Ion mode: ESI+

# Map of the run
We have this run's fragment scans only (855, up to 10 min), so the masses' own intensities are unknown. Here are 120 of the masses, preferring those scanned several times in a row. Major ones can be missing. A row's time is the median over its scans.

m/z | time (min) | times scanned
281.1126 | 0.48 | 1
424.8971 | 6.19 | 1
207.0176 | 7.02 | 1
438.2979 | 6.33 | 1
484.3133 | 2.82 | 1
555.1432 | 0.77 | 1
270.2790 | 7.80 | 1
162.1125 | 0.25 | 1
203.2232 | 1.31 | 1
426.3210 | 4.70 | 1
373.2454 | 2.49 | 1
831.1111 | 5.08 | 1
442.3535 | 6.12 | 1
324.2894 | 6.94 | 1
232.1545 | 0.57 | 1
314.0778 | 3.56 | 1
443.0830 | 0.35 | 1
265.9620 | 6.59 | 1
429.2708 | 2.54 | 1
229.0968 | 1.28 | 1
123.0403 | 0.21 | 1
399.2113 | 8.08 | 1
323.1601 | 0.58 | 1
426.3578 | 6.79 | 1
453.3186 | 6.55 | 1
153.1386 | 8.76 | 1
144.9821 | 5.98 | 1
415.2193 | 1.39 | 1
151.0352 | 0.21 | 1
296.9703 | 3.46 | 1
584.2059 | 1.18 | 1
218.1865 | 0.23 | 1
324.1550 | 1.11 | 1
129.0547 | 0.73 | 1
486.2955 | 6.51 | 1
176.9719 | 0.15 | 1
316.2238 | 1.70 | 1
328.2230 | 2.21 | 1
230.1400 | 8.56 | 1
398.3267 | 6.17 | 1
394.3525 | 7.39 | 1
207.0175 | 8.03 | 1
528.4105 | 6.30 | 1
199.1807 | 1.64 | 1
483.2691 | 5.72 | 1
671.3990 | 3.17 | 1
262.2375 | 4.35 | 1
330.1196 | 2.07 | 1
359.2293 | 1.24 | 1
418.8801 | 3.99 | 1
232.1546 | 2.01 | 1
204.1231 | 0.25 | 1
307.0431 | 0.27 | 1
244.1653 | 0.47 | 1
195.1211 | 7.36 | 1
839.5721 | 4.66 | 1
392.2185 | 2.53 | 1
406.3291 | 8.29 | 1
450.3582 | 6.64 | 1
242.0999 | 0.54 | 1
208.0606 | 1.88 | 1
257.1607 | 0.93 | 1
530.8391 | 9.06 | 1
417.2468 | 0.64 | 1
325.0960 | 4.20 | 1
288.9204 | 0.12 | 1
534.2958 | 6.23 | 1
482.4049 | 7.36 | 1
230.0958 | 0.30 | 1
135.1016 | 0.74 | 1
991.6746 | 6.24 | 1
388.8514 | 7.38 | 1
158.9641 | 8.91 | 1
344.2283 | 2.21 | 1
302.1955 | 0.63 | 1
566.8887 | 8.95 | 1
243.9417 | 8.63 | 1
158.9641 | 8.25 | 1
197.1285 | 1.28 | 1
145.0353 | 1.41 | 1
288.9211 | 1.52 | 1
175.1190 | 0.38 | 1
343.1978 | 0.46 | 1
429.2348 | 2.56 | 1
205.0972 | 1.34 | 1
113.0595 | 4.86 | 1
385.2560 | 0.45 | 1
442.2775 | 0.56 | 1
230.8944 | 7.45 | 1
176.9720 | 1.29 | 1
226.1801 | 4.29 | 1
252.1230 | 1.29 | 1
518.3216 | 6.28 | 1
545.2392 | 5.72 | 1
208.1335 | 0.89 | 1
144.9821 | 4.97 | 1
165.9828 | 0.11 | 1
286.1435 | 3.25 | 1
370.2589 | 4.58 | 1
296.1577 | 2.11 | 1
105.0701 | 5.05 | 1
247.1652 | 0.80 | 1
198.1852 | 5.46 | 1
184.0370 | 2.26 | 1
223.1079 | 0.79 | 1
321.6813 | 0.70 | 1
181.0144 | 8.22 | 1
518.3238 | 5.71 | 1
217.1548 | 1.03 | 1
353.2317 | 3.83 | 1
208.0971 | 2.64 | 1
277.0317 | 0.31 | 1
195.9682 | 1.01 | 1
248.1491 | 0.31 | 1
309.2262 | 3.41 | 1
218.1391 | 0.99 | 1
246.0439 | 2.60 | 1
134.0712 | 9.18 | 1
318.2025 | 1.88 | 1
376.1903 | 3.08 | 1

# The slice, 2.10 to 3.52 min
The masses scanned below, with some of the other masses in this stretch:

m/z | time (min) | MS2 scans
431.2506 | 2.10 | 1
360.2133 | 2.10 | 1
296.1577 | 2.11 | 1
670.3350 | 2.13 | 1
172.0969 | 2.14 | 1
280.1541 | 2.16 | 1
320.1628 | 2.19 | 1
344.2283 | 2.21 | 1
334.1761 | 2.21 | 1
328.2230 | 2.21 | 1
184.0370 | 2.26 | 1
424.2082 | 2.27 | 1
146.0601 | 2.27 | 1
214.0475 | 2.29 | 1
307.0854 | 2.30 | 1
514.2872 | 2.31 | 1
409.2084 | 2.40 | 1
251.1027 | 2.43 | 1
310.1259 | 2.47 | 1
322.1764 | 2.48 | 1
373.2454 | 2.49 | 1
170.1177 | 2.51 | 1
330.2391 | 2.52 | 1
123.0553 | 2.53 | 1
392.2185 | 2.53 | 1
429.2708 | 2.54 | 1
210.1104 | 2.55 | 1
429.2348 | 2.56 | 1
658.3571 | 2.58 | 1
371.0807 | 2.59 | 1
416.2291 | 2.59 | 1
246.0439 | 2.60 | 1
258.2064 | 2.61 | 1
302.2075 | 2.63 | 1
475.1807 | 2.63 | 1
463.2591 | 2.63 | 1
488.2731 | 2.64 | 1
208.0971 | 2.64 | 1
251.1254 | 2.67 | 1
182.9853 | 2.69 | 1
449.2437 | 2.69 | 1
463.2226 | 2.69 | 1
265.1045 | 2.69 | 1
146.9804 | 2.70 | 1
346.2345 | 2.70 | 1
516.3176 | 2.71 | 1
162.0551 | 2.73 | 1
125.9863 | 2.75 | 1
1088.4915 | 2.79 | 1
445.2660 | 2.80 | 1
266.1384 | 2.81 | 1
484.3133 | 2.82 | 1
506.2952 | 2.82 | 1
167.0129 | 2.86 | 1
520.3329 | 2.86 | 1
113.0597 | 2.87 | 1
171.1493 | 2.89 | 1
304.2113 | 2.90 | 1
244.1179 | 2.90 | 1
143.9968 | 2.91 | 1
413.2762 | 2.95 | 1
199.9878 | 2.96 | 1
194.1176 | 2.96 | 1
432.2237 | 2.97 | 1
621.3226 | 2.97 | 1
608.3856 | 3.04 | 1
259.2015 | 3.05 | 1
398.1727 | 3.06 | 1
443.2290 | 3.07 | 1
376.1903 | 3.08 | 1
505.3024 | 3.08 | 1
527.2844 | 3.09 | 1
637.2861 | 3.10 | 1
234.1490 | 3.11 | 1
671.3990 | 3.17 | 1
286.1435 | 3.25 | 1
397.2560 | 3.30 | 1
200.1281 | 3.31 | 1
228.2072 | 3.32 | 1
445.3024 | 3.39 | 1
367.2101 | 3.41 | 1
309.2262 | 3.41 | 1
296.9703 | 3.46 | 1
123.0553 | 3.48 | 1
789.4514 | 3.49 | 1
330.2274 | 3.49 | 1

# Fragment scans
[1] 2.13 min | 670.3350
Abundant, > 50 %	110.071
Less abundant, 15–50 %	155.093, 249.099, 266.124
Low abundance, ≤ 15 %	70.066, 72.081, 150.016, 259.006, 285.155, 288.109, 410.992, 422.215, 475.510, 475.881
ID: Likely formula C28H47N9O8S ([M+H]+, ion C28H48N9O8S+). Confidence 0.79. Class: Carboxylic acids and derivatives.
Peaks: m/z 70.066 C4H8N+ | m/z 72.081 C4H10N+ | m/z 110.071 C5H8N3+ | m/z 155.093 C6H11N4O+ | m/z 249.099 C11H13N4O3+

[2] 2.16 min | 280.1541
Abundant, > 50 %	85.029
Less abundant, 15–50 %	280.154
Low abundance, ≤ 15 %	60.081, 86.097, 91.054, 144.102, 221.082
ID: Phenylacetyl-carnitine, C15H22NO4, [M]+, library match (level 2). SMILES C[N+](C)(C)CC(CC(=O)O)OC(=O)Cc1ccccc1.
Peaks: m/z 60.081 C3H10N+ protonated trimethylamine | m/z 85.029 C4H5O2+ acylcarnitine marker | m/z 91.054 C7H7+ benzyl/tropylium | m/z 144.102 C7H14NO2+ | m/z 221.082 C12H13O4+ | m/z 280.154 C15H22NO4+ precursor

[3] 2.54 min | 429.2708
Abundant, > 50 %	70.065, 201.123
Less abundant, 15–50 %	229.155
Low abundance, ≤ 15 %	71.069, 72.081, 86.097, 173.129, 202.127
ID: Likely formula C20H36N4O6 ([M+H]+, ion C20H37N4O6+). Confidence 0.97.
Candidates for C20H36N4O6 [M+H]+, with the chance of each: CC(C)CC(NC(=O)C1CCCN1C(=O)C(NC(=O)C(N)C(C)O)C(C)C)C(=O)O (in silico) (7%) | CCC(C)C(NC(=O)C1CCCN1C(=O)C(NC(=O)C(N)C(C)O)C(C)C)C(=O)O (in silico) (5%) | something else (88%)
Peaks: m/z 70.065 C4H8N+ | m/z 86.097 C5H12N+ | m/z 173.129 C8H17N2O2+ | m/z 201.123 C9H17N2O3+ | m/z 229.155 C11H21N2O3+

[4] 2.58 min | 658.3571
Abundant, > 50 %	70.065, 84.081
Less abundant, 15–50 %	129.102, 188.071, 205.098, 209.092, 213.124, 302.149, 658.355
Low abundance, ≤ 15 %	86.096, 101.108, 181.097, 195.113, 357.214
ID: Ion formula probably C32H48N7O8+. Confidence 0.54.
Peaks: m/z 70.065 C4H8N+ | m/z 84.081 C5H10N+ | m/z 86.096 C5H12N+ | m/z 101.108 C5H13N2+ | m/z 129.102 C6H13N2O+ | m/z 181.097 C9H13N2O2+ | m/z 188.071 C11H10NO2+ | m/z 195.113 C10H15N2O2+ | m/z 205.098 C11H13N2O2+ | m/z 209.092 C10H13N2O3+ | m/z 213.124 C10H17N2O3+ | m/z 302.149 C16H20N3O3+ | m/z 357.214 C16H29N4O5+ | m/z 658.355 C32H48N7O8+ precursor

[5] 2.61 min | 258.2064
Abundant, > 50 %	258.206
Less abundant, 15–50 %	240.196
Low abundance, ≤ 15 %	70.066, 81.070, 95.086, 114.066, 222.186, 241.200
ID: Likely formula C14H27NO3 ([M+H]+, ion C14H28NO3+). Confidence 0.95.
Candidates for C14H27NO3 [M+H]+, with the chance of each: CC1NC(CCCCCCCC(=O)O)CCC1O (21%) | something else (79%)
Peaks: m/z 70.066 C4H8N+ | m/z 95.086 C7H11+ | m/z 222.186 C14H24NO+ | m/z 240.196 C14H26NO2+ | m/z 258.206 C14H28NO3+ precursor

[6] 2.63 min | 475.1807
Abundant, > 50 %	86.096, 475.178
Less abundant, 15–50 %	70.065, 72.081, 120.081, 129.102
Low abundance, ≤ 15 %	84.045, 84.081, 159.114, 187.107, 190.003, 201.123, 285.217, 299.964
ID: Fragments with one fitting formula: 129.102 C6H13N2O+, 120.081 C8H10N+, 86.096 C5H12N+, 84.081 C5H10N+, 84.045 C4H6NO+, 72.081 C4H10N+, 70.065 C4H8N+. Often a marker: 120.081 (phenylalanine immonium), 86.096 (leucine or isoleucine immonium), 84.081 (lysine or pipecolate immonium); isomers are possible. No confident formula. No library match.

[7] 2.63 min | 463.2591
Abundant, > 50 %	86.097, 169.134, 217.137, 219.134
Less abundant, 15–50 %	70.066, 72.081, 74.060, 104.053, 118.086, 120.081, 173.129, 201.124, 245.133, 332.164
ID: Likely formula C20H38N4O6S ([M+H]+, ion C20H39N4O6S+). Confidence 0.93. Class: Carboxylic acids and derivatives.
Peaks: m/z 70.066 C4H8N+ | m/z 72.081 C4H10N+ | m/z 74.060 C3H8NO+ | m/z 86.097 C5H12N+ | m/z 104.053 C4H10NS+ | m/z 118.086 C5H12NO2+ | m/z 120.081 C8H10N+ | m/z 169.134 C9H17N2O+ | m/z 173.129 C8H17N2O2+ | m/z 201.124 C9H17N2O3+ | m/z 217.137 C10H21N2OS+ | m/z 219.134 C9H19N2O4+ | m/z 332.164 C14H26N3O4S+

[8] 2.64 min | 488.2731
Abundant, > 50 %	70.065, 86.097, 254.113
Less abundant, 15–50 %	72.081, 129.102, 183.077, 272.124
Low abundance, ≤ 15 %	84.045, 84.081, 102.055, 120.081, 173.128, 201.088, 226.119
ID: Ion formula probably C21H38N5O8+. This scan alone may not settle the call. Confidence 0.59.
Peaks: m/z 70.065 C4H8N+ | m/z 72.081 C4H10N+ | m/z 84.045 C4H6NO+ | m/z 84.081 C5H10N+ | m/z 86.097 C5H12N+ | m/z 102.055 C4H8NO2+ | m/z 120.081 C8H10N+ | m/z 129.102 C6H13N2O+ | m/z 173.128 C8H17N2O2+ | m/z 183.077 C8H11N2O3+ | m/z 201.088 C8H13N2O4+ | m/z 226.119 C10H16N3O3+ | m/z 254.113 C11H16N3O4+ | m/z 272.124 C11H18N3O5+

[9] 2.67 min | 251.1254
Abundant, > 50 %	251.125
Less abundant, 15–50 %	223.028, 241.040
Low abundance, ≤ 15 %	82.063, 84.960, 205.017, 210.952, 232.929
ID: Ion formula probably C12H20NaO4+.

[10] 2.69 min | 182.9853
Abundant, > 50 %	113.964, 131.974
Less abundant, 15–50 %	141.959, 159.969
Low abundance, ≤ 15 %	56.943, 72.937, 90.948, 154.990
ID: Reads as inorganic or metal-containing ion. Confidence 0.80.

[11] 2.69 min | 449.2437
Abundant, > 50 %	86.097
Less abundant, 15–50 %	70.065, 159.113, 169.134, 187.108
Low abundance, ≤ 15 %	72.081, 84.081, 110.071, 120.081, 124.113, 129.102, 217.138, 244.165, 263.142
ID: Likely formula C19H36N4O6S ([M+H]+, ion C19H37N4O6S+). Confidence 0.97. Class: Carboxylic acids and derivatives.
Candidates for C19H36N4O6S [M+H]+, with the chance of each: CCC(C)C(NC(=O)C(NC(=O)C(N)CO)C(C)C)C(=O)NC(CCSC)C(=O)O (20%) | CSCCC(NC(=O)C(CC(C)C)NC(=O)C(NC(=O)C(N)CO)C(C)C)C(=O)O (in silico) (15%) | something else (65%)
Peaks: m/z 70.065 C4H8N+ | m/z 72.081 C4H10N+ | m/z 84.081 C5H10N+ | m/z 86.097 C5H12N+ | m/z 120.081 C8H10N+ | m/z 124.113 C8H14N+ | m/z 129.102 C6H13N2O+ | m/z 159.113 C7H15N2O2+ | m/z 169.134 C9H17N2O+ | m/z 187.108 C8H15N2O3+ | m/z 217.138 C10H21N2OS+ | m/z 244.165 C11H22N3O3+ | m/z 263.142 C11H23N2O3S+

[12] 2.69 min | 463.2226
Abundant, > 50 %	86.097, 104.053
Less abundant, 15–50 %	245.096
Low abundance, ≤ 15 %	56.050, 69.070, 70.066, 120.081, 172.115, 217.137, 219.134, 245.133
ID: Ion formula C19H35N4O7S+; adduct and structure open. Confidence 0.92.
Peaks: m/z 56.050 C3H6N+ | m/z 70.066 C4H8N+ | m/z 86.097 C5H12N+ | m/z 104.053 C4H10NS+ | m/z 120.081 C8H10N+ | m/z 172.115 C9H18NS+ | m/z 217.137 C10H21N2OS+ | m/z 219.134 C9H19N2O4+

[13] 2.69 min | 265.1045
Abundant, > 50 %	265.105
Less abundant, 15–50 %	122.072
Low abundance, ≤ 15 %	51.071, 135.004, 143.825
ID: Ion formula C12H18NaO5+; adduct and structure open. Another ion of the same compound would help confirm this.

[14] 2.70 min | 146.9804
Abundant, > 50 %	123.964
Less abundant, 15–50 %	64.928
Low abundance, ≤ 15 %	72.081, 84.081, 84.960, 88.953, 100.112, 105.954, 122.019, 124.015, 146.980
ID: No confident formula. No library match.

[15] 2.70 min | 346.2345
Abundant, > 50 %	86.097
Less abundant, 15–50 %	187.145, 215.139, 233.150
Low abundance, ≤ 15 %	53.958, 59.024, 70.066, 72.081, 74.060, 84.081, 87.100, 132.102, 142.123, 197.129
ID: Likely formula C16H31N3O5 ([M+H]+, ion C16H32N3O5+). Confidence 0.97. Class: Polypeptides.
Candidates for C16H31N3O5 [M+H]+, with the chance of each: Thr-Ile-Ile, CCC(C)C(NC(=O)C(NC(=O)C(N)C(C)O)C(C)CC)C(=O)O (13%) | Thr-Ile-Leu, CCC(C)C(NC(=O)C(N)C(C)O)C(=O)NC(CC(C)C)C(=O)O (7%) | Thr-Leu-Ile, CCC(C)C(NC(=O)C(CC(C)C)NC(=O)C(N)C(C)O)C(=O)O (5%) | something else (75%)
Peaks: m/z 70.066 C4H8N+ | m/z 72.081 C4H10N+ | m/z 74.060 C3H8NO+ | m/z 84.081 C5H10N+ | m/z 86.097 C5H12N+ | m/z 132.102 C6H14NO2+ | m/z 142.123 C8H16NO+ | m/z 187.145 C9H19N2O2+ | m/z 197.129 C10H17N2O2+ | m/z 215.139 C10H19N2O3+ | m/z 233.150 C10H21N2O4+

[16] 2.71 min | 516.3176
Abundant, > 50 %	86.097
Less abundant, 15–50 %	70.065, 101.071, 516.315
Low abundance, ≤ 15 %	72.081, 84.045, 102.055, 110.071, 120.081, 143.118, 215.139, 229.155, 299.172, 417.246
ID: Fragments with one fitting formula: 143.118 C7H15N2O+, 110.071 C5H8N3+, 101.071 C4H9N2O+, 86.097 C5H12N+, 84.045 C4H6NO+, 72.081 C4H10N+, 70.065 C4H8N+. Often a marker: 86.097 (leucine or isoleucine immonium), 70.065 (proline immonium); isomers are possible. Formula candidates: C27H42N5O5+ 0.14. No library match.

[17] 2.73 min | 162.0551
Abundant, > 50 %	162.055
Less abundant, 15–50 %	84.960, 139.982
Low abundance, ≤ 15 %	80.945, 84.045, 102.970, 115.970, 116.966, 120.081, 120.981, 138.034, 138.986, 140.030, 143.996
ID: Probably not a sample metabolite as such: magnesium adduct ion, MgC3H12N3OS+. Confidence 0.56.

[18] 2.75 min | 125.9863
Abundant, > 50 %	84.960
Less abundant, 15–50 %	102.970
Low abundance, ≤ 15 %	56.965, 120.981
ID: Probably not a sample metabolite as such: calcium adduct ion, CaC3H4NO2+. Confidence 0.65.

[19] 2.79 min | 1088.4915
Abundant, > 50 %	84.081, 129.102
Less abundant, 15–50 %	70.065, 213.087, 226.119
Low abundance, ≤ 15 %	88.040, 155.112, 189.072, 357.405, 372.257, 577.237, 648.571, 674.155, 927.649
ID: Fragments with one fitting formula: 129.102 C6H13N2O+, 88.040 C3H6NO2+, 84.081 C5H10N+, 70.065 C4H8N+. Often a marker: 84.081 (lysine or pipecolate immonium), 70.065 (proline immonium); isomers are possible. No confident formula. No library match.

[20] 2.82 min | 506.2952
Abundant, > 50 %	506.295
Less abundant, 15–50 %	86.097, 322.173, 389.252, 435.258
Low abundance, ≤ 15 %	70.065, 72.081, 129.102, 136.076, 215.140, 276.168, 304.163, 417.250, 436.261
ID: Ion formula probably C23H41N5NaO6+. Confidence 0.65.
Candidates for C23H41N5O6 [M+Na]+, with the chance of each: CC(C)CC(N)C(=O)N1CCCC1C(=O)NC(C)C(=O)NC(CC(C)C)C(=O)NC(C)C(=O)O (in silico) (4%) | CCC(C)C(N)C(=O)N1CCCC1C(=O)NC(C)C(=O)NC(C(=O)NC(C)C(=O)O)C(C)CC (in silico) (3%) | CCC(C)C(NC(=O)C(C)NC(=O)C1CCCN1C(=O)C(N)CC(C)C)C(=O)NC(C)C(=O)O (in silico) (3%) | something else (90%)
Peaks: m/z 70.065 C4H8N+ | m/z 72.081 C4H10N+ | m/z 86.097 C5H12N+ | m/z 129.102 C6H13N2O+ | m/z 136.076 C8H10NO+ | m/z 215.140 C10H19N2O3+ | m/z 276.168 C13H23N3NaO2+ | m/z 389.252 C19H34N4NaO3+ | m/z 417.250 C22H33N4O4+ | m/z 435.258 C20H36N4NaO5+ | m/z 506.295 C23H41N5NaO6+ precursor

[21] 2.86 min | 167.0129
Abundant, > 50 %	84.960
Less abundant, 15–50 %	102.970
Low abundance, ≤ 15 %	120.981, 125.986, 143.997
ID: Reads as inorganic or metal-containing ion. Confidence 0.80.

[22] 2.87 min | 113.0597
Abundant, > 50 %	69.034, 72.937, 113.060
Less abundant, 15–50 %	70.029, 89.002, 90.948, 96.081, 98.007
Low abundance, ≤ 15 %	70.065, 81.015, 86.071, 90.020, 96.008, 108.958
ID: Fragments with one fitting formula: 70.029 C3H4NO+, 69.034 C4H5O+. No confident formula. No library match.

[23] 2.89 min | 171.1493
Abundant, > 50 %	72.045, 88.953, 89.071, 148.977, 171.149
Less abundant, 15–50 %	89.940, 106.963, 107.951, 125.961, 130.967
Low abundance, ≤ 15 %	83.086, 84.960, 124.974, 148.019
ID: Likely formula C9H18N2O ([M+H]+, ion C9H19N2O+). Some main peaks are unassigned, so the spectrum may be mixed.

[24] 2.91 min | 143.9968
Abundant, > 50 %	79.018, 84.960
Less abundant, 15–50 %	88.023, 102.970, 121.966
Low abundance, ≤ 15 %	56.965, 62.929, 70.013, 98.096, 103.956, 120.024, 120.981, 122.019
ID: Reads as inorganic or metal-containing ion. This scan alone may not settle the call. Confidence 0.78.

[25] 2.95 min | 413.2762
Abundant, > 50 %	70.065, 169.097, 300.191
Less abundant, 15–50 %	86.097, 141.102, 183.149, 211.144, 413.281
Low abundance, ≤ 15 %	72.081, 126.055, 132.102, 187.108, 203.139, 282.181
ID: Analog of diprotin A (CCC(C)C(N)C(=O)N1CCCC1C(=O)NC(C(=O)O)C(C)CC); mass difference +71.0371, +C3H5NO. 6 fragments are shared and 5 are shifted. So [M+H]+ of C20H36N4O5. Treat the relationship as a lead only.
Peaks: m/z 70.065 C4H8N+ | m/z 72.081 C4H10N+ | m/z 86.097 C5H12N+ | m/z 126.055 C6H8NO2+ | m/z 132.102 C6H14NO2+ | m/z 141.102 C7H13N2O+ | m/z 169.097 C8H13N2O2+ | m/z 183.149 C10H19N2O+ | m/z 187.108 C8H15N2O3+ | m/z 203.139 C9H19N2O3+ | m/z 211.144 C11H19N2O2+ | m/z 282.181 C14H24N3O3+ | m/z 300.191 C14H26N3O4+

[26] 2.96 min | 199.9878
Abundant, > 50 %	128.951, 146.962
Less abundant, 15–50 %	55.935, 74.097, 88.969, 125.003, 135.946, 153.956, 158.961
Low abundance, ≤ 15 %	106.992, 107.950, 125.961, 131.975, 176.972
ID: Reads as inorganic or metal-containing ion. Confidence 0.80.

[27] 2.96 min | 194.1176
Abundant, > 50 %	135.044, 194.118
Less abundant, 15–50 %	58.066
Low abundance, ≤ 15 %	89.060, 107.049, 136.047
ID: Tentatively (4-carboxyphenyl)methyl-trimethylazanium, C[N+](C)(C)Cc1ccc(C(=O)O)cc1 (C11H16NO2, [M]+). Confidence 0.58.
Candidates for C11H16NO2 [M]+, with the chance of each: (4-carboxyphenyl)methyl-trimethylazanium, C[N+](C)(C)Cc1ccc(C(=O)O)cc1 (58%) | (3-carboxyphenyl)methyl-trimethylazanium, C[N+](C)(C)Cc1cccc(C(=O)O)c1 (6%) | something else (36%)
Peaks: m/z 58.066 C3H8N+ | m/z 135.044 C8H7O2+ | m/z 194.118 C11H16NO2+ precursor

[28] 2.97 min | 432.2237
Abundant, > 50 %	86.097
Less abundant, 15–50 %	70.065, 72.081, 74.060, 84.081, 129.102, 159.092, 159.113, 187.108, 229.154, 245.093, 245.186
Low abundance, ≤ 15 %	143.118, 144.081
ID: Ion formula probably C21H30N5O5+. This spectrum alone may not be enough to confirm it. Confidence 0.64.
Peaks: m/z 70.065 C4H8N+ | m/z 72.081 C4H10N+ | m/z 74.060 C3H8NO+ | m/z 84.081 C5H10N+ | m/z 86.097 C5H12N+ | m/z 129.102 C6H13N2O+ | m/z 143.118 C7H15N2O+ | m/z 144.081 C10H10N+ | m/z 159.092 C10H11N2+ | m/z 159.113 C7H15N2O2+ | m/z 187.108 C8H15N2O3+ | m/z 229.154 C11H21N2O3+ | m/z 245.093 C13H13N2O3+ | m/z 245.186 C12H25N2O3+

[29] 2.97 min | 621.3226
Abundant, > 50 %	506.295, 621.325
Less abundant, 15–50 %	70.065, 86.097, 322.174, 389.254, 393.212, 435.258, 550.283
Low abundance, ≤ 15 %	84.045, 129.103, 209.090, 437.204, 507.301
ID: Likely formula C27H46N6O9 ([M+Na]+, ion C27H46N6NaO9+). Confidence 0.87. Class: Polypeptides.
Peaks: m/z 70.065 C4H8N+ | m/z 84.045 C4H6NO+ | m/z 86.097 C5H12N+ | m/z 129.103 C6H13N2O+ | m/z 209.090 C8H14N2NaO3+ | m/z 322.174 C14H25N3NaO4+ | m/z 437.204 C20H29N4O7+ | m/z 506.295 C23H41N5NaO6+ | m/z 621.325 C27H46N6NaO9+ precursor

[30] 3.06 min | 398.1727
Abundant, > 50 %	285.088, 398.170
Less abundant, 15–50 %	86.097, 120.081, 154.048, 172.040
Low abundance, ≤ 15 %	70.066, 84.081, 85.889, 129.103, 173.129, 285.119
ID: Likely formula C16H29N3O5S ([M+Na]+, ion C16H29N3NaO5S+). Another ion of the same compound would help confirm this. Confidence 0.82.
Peaks: m/z 70.066 C4H8N+ | m/z 84.081 C5H10N+ | m/z 86.097 C5H12N+ | m/z 120.081 C8H10N+ | m/z 154.048 C5H9NNaO3+ | m/z 285.088 C10H18N2NaO4S+ | m/z 398.170 C16H29N3NaO5S+ precursor

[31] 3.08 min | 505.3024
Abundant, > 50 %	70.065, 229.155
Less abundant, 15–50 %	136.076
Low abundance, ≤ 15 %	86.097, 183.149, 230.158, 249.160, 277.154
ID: [M+H]+ of C26H40N4O6; a weak lead is CCC(C)C(NC(=O)C1CCCN1C(=O)C(NC(=O)C(N)Cc1ccc(O)cc1)C(C)CC)C(=O)O or something close to it. Confidence 0.53.
Peaks: m/z 70.065 C4H8N+ | m/z 86.097 C5H12N+ | m/z 136.076 C8H10NO+ | m/z 229.155 C11H21N2O3+ | m/z 249.160 C14H21N2O2+

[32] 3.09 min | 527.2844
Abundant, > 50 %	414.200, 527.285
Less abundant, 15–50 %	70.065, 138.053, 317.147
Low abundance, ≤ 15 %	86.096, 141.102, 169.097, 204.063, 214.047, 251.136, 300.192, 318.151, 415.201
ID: Elutes with scan 31, and together they fit one molecule, C26H40N4O6, as [M+H]+ there and [M+Na]+ here. The ion is then C26H40N4NaO6+.
Peaks: m/z 70.065 C4H8N+ | m/z 86.096 C5H12N+ | m/z 138.053 C5H9NNaO2+ | m/z 141.102 C7H13N2O+ | m/z 169.097 C8H13N2O2+ | m/z 204.063 C9H11NNaO3+ | m/z 214.047 C10H9NNaO3+ | m/z 300.192 C14H26N3O4+ | m/z 317.147 C15H22N2NaO4+ | m/z 414.200 C20H29N3NaO5+ | m/z 527.285 C26H40N4NaO6+ precursor

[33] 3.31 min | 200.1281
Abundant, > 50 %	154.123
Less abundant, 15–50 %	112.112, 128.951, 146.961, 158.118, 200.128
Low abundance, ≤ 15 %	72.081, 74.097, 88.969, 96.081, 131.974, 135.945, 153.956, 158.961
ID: Likely formula C10H17NO3 ([M+H]+, ion C10H18NO3+). Confidence 0.95. Class: Carboxylic acids and derivatives.
Peaks: m/z 72.081 C4H10N+ | m/z 74.097 C4H12N+ | m/z 96.081 C6H10N+ | m/z 112.112 C7H14N+ | m/z 154.123 C9H16NO+ | m/z 158.118 C8H16NO2+ | m/z 200.128 C10H18NO3+ precursor

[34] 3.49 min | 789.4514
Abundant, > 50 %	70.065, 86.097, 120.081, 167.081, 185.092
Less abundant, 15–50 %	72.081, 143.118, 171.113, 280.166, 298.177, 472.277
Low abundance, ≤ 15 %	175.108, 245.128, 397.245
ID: Likely formula C38H60N8O10 ([M+H]+, ion C38H61N8O10+). Confidence 0.94.
Peaks: m/z 70.065 C4H8N+ | m/z 72.081 C4H10N+ | m/z 86.097 C5H12N+ | m/z 120.081 C8H10N+ | m/z 143.118 C7H15N2O+ | m/z 167.081 C8H11N2O2+ | m/z 171.113 C8H15N2O2+ | m/z 175.108 C7H15N2O3+ | m/z 185.092 C8H13N2O3+ | m/z 245.128 C14H17N2O2+ | m/z 280.166 C14H22N3O3+ | m/z 472.277 C21H38N5O7+

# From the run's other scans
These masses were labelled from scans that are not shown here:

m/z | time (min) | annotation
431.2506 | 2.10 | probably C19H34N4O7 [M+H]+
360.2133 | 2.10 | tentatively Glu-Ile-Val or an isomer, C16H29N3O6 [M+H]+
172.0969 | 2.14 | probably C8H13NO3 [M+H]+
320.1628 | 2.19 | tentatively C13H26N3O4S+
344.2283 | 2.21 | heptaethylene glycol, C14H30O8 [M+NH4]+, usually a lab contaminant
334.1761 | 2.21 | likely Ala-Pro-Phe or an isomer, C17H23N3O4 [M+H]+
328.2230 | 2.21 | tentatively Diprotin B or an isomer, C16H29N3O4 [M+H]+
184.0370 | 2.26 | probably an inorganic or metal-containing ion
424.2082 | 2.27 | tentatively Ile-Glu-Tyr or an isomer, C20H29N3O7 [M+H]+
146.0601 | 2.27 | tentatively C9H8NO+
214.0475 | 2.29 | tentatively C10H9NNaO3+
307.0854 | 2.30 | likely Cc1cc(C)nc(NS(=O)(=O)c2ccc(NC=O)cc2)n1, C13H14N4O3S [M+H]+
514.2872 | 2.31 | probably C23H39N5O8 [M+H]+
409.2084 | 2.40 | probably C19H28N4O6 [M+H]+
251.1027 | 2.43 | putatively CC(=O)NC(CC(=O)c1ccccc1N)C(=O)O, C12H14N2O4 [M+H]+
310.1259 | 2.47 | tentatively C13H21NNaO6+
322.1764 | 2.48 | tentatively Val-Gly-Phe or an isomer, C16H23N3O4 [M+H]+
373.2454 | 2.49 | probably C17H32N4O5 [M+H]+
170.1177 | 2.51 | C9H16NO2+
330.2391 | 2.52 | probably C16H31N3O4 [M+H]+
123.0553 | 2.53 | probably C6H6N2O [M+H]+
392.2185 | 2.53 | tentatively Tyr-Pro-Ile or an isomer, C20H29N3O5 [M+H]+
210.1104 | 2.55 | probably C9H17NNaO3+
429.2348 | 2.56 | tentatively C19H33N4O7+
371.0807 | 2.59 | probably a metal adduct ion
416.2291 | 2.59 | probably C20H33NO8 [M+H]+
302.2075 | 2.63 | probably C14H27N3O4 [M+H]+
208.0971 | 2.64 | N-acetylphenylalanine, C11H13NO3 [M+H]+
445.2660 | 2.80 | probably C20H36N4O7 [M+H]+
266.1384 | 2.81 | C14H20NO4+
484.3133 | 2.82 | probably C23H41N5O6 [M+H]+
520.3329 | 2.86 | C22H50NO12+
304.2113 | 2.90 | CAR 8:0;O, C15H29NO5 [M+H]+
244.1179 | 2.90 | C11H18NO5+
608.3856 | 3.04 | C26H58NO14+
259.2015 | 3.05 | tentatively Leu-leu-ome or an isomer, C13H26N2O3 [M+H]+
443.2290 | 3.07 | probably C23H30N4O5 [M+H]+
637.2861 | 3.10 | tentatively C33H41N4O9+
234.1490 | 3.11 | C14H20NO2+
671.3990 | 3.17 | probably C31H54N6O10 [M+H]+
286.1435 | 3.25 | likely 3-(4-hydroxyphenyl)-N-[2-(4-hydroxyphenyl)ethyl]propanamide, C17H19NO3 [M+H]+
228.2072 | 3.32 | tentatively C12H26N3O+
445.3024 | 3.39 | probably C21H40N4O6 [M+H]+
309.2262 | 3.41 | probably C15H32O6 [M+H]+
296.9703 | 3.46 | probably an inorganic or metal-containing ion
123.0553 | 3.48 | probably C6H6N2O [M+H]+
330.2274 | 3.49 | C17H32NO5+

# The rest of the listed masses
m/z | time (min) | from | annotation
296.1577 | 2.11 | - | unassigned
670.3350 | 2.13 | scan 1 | probably C28H47N9O8S [M+H]+
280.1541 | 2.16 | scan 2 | putatively Phenylacetyl-carnitine, C15H22NO4 [M]+
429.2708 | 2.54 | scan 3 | probably C20H36N4O6 [M+H]+
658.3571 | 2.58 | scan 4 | tentatively C32H48N7O8+
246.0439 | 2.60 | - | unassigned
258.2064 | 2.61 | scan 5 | probably C14H27NO3 [M+H]+
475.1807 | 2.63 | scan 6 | unassigned
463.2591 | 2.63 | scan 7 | probably C20H38N4O6S [M+H]+
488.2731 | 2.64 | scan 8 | tentatively C21H38N5O8+
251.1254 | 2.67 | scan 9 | tentatively C12H20NaO4+
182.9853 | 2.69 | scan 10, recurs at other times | probably an inorganic or metal-containing ion (perhaps background, or a peak's tail)
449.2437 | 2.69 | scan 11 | probably C19H36N4O6S [M+H]+
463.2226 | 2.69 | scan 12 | C19H35N4O7S+
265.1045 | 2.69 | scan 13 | probably C12H18NaO5+
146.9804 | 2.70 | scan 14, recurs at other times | unassigned (perhaps background, or a peak's tail)
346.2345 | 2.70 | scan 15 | probably C16H31N3O5 [M+H]+
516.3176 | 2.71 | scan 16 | unassigned
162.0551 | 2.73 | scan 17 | probably a magnesium adduct ion
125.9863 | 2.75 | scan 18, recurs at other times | probably a calcium adduct ion (perhaps background, or a peak's tail)
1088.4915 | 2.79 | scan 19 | unassigned
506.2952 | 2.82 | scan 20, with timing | probably [M+Na]+ of the molecule that gives 484.3133 (C23H41N5O6)
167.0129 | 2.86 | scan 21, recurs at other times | probably an inorganic or metal-containing ion (perhaps background, or a peak's tail)
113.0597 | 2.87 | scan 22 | unassigned
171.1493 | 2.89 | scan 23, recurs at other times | probably C9H18N2O [M+H]+ (the spectrum may be mixed) (perhaps background, or a peak's tail)
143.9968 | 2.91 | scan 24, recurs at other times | probably an inorganic or metal-containing ion (perhaps background, or a peak's tail)
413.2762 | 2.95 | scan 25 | probably C20H36N4O5 [M+H]+
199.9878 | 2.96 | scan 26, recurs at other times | probably an inorganic or metal-containing ion (perhaps background, or a peak's tail)
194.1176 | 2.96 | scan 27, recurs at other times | tentatively (4-carboxyphenyl)methyl-trimethylazanium, C11H16NO2 [M]+, usually a lab contaminant (perhaps background, or a peak's tail)
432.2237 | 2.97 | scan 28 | tentatively C21H30N5O5+
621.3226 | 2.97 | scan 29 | probably C27H46N6O9 [M+Na]+
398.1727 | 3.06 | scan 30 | probably C16H29N3O5S [M+Na]+
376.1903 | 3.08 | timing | probably [M+H]+ of the molecule that gives 398.1727 (C16H29N3O5S)
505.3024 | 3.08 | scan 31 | tentatively CCC(C)C(NC(=O)C1CCCN1C(=O)C(NC(=O)C(N)Cc1ccc(O)cc1)C(C)CC)C(=O)O or an isomer, C26H40N4O6 [M+H]+
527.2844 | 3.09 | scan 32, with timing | probably [M+Na]+ of the molecule that gives 505.3024 (C26H40N4O6)
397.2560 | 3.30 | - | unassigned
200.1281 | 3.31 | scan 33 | probably C10H17NO3 [M+H]+
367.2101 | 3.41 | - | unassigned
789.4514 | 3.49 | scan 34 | probably C38H60N8O10 [M+H]+

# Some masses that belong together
- At 2.82 min, 2 masses probably come from one molecule, C23H41N5O6: 484.3133 [M+H]+ and 506.2952 [M+Na]+.
- At 3.06 min, 2 masses probably come from one molecule, C16H29N3O5S: 398.1727 [M+Na]+ and 376.1903 [M+H]+.
- At 3.08 min, 2 masses probably come from one molecule, tentatively CCC(C)C(NC(=O)C1CCCN1C(=O)C(NC(=O)C(N)Cc1ccc(O)cc1)C(C)CC)C(=O)O or an isomer (C26H40N4O6): 505.3024 [M+H]+ and 527.2844 [M+Na]+.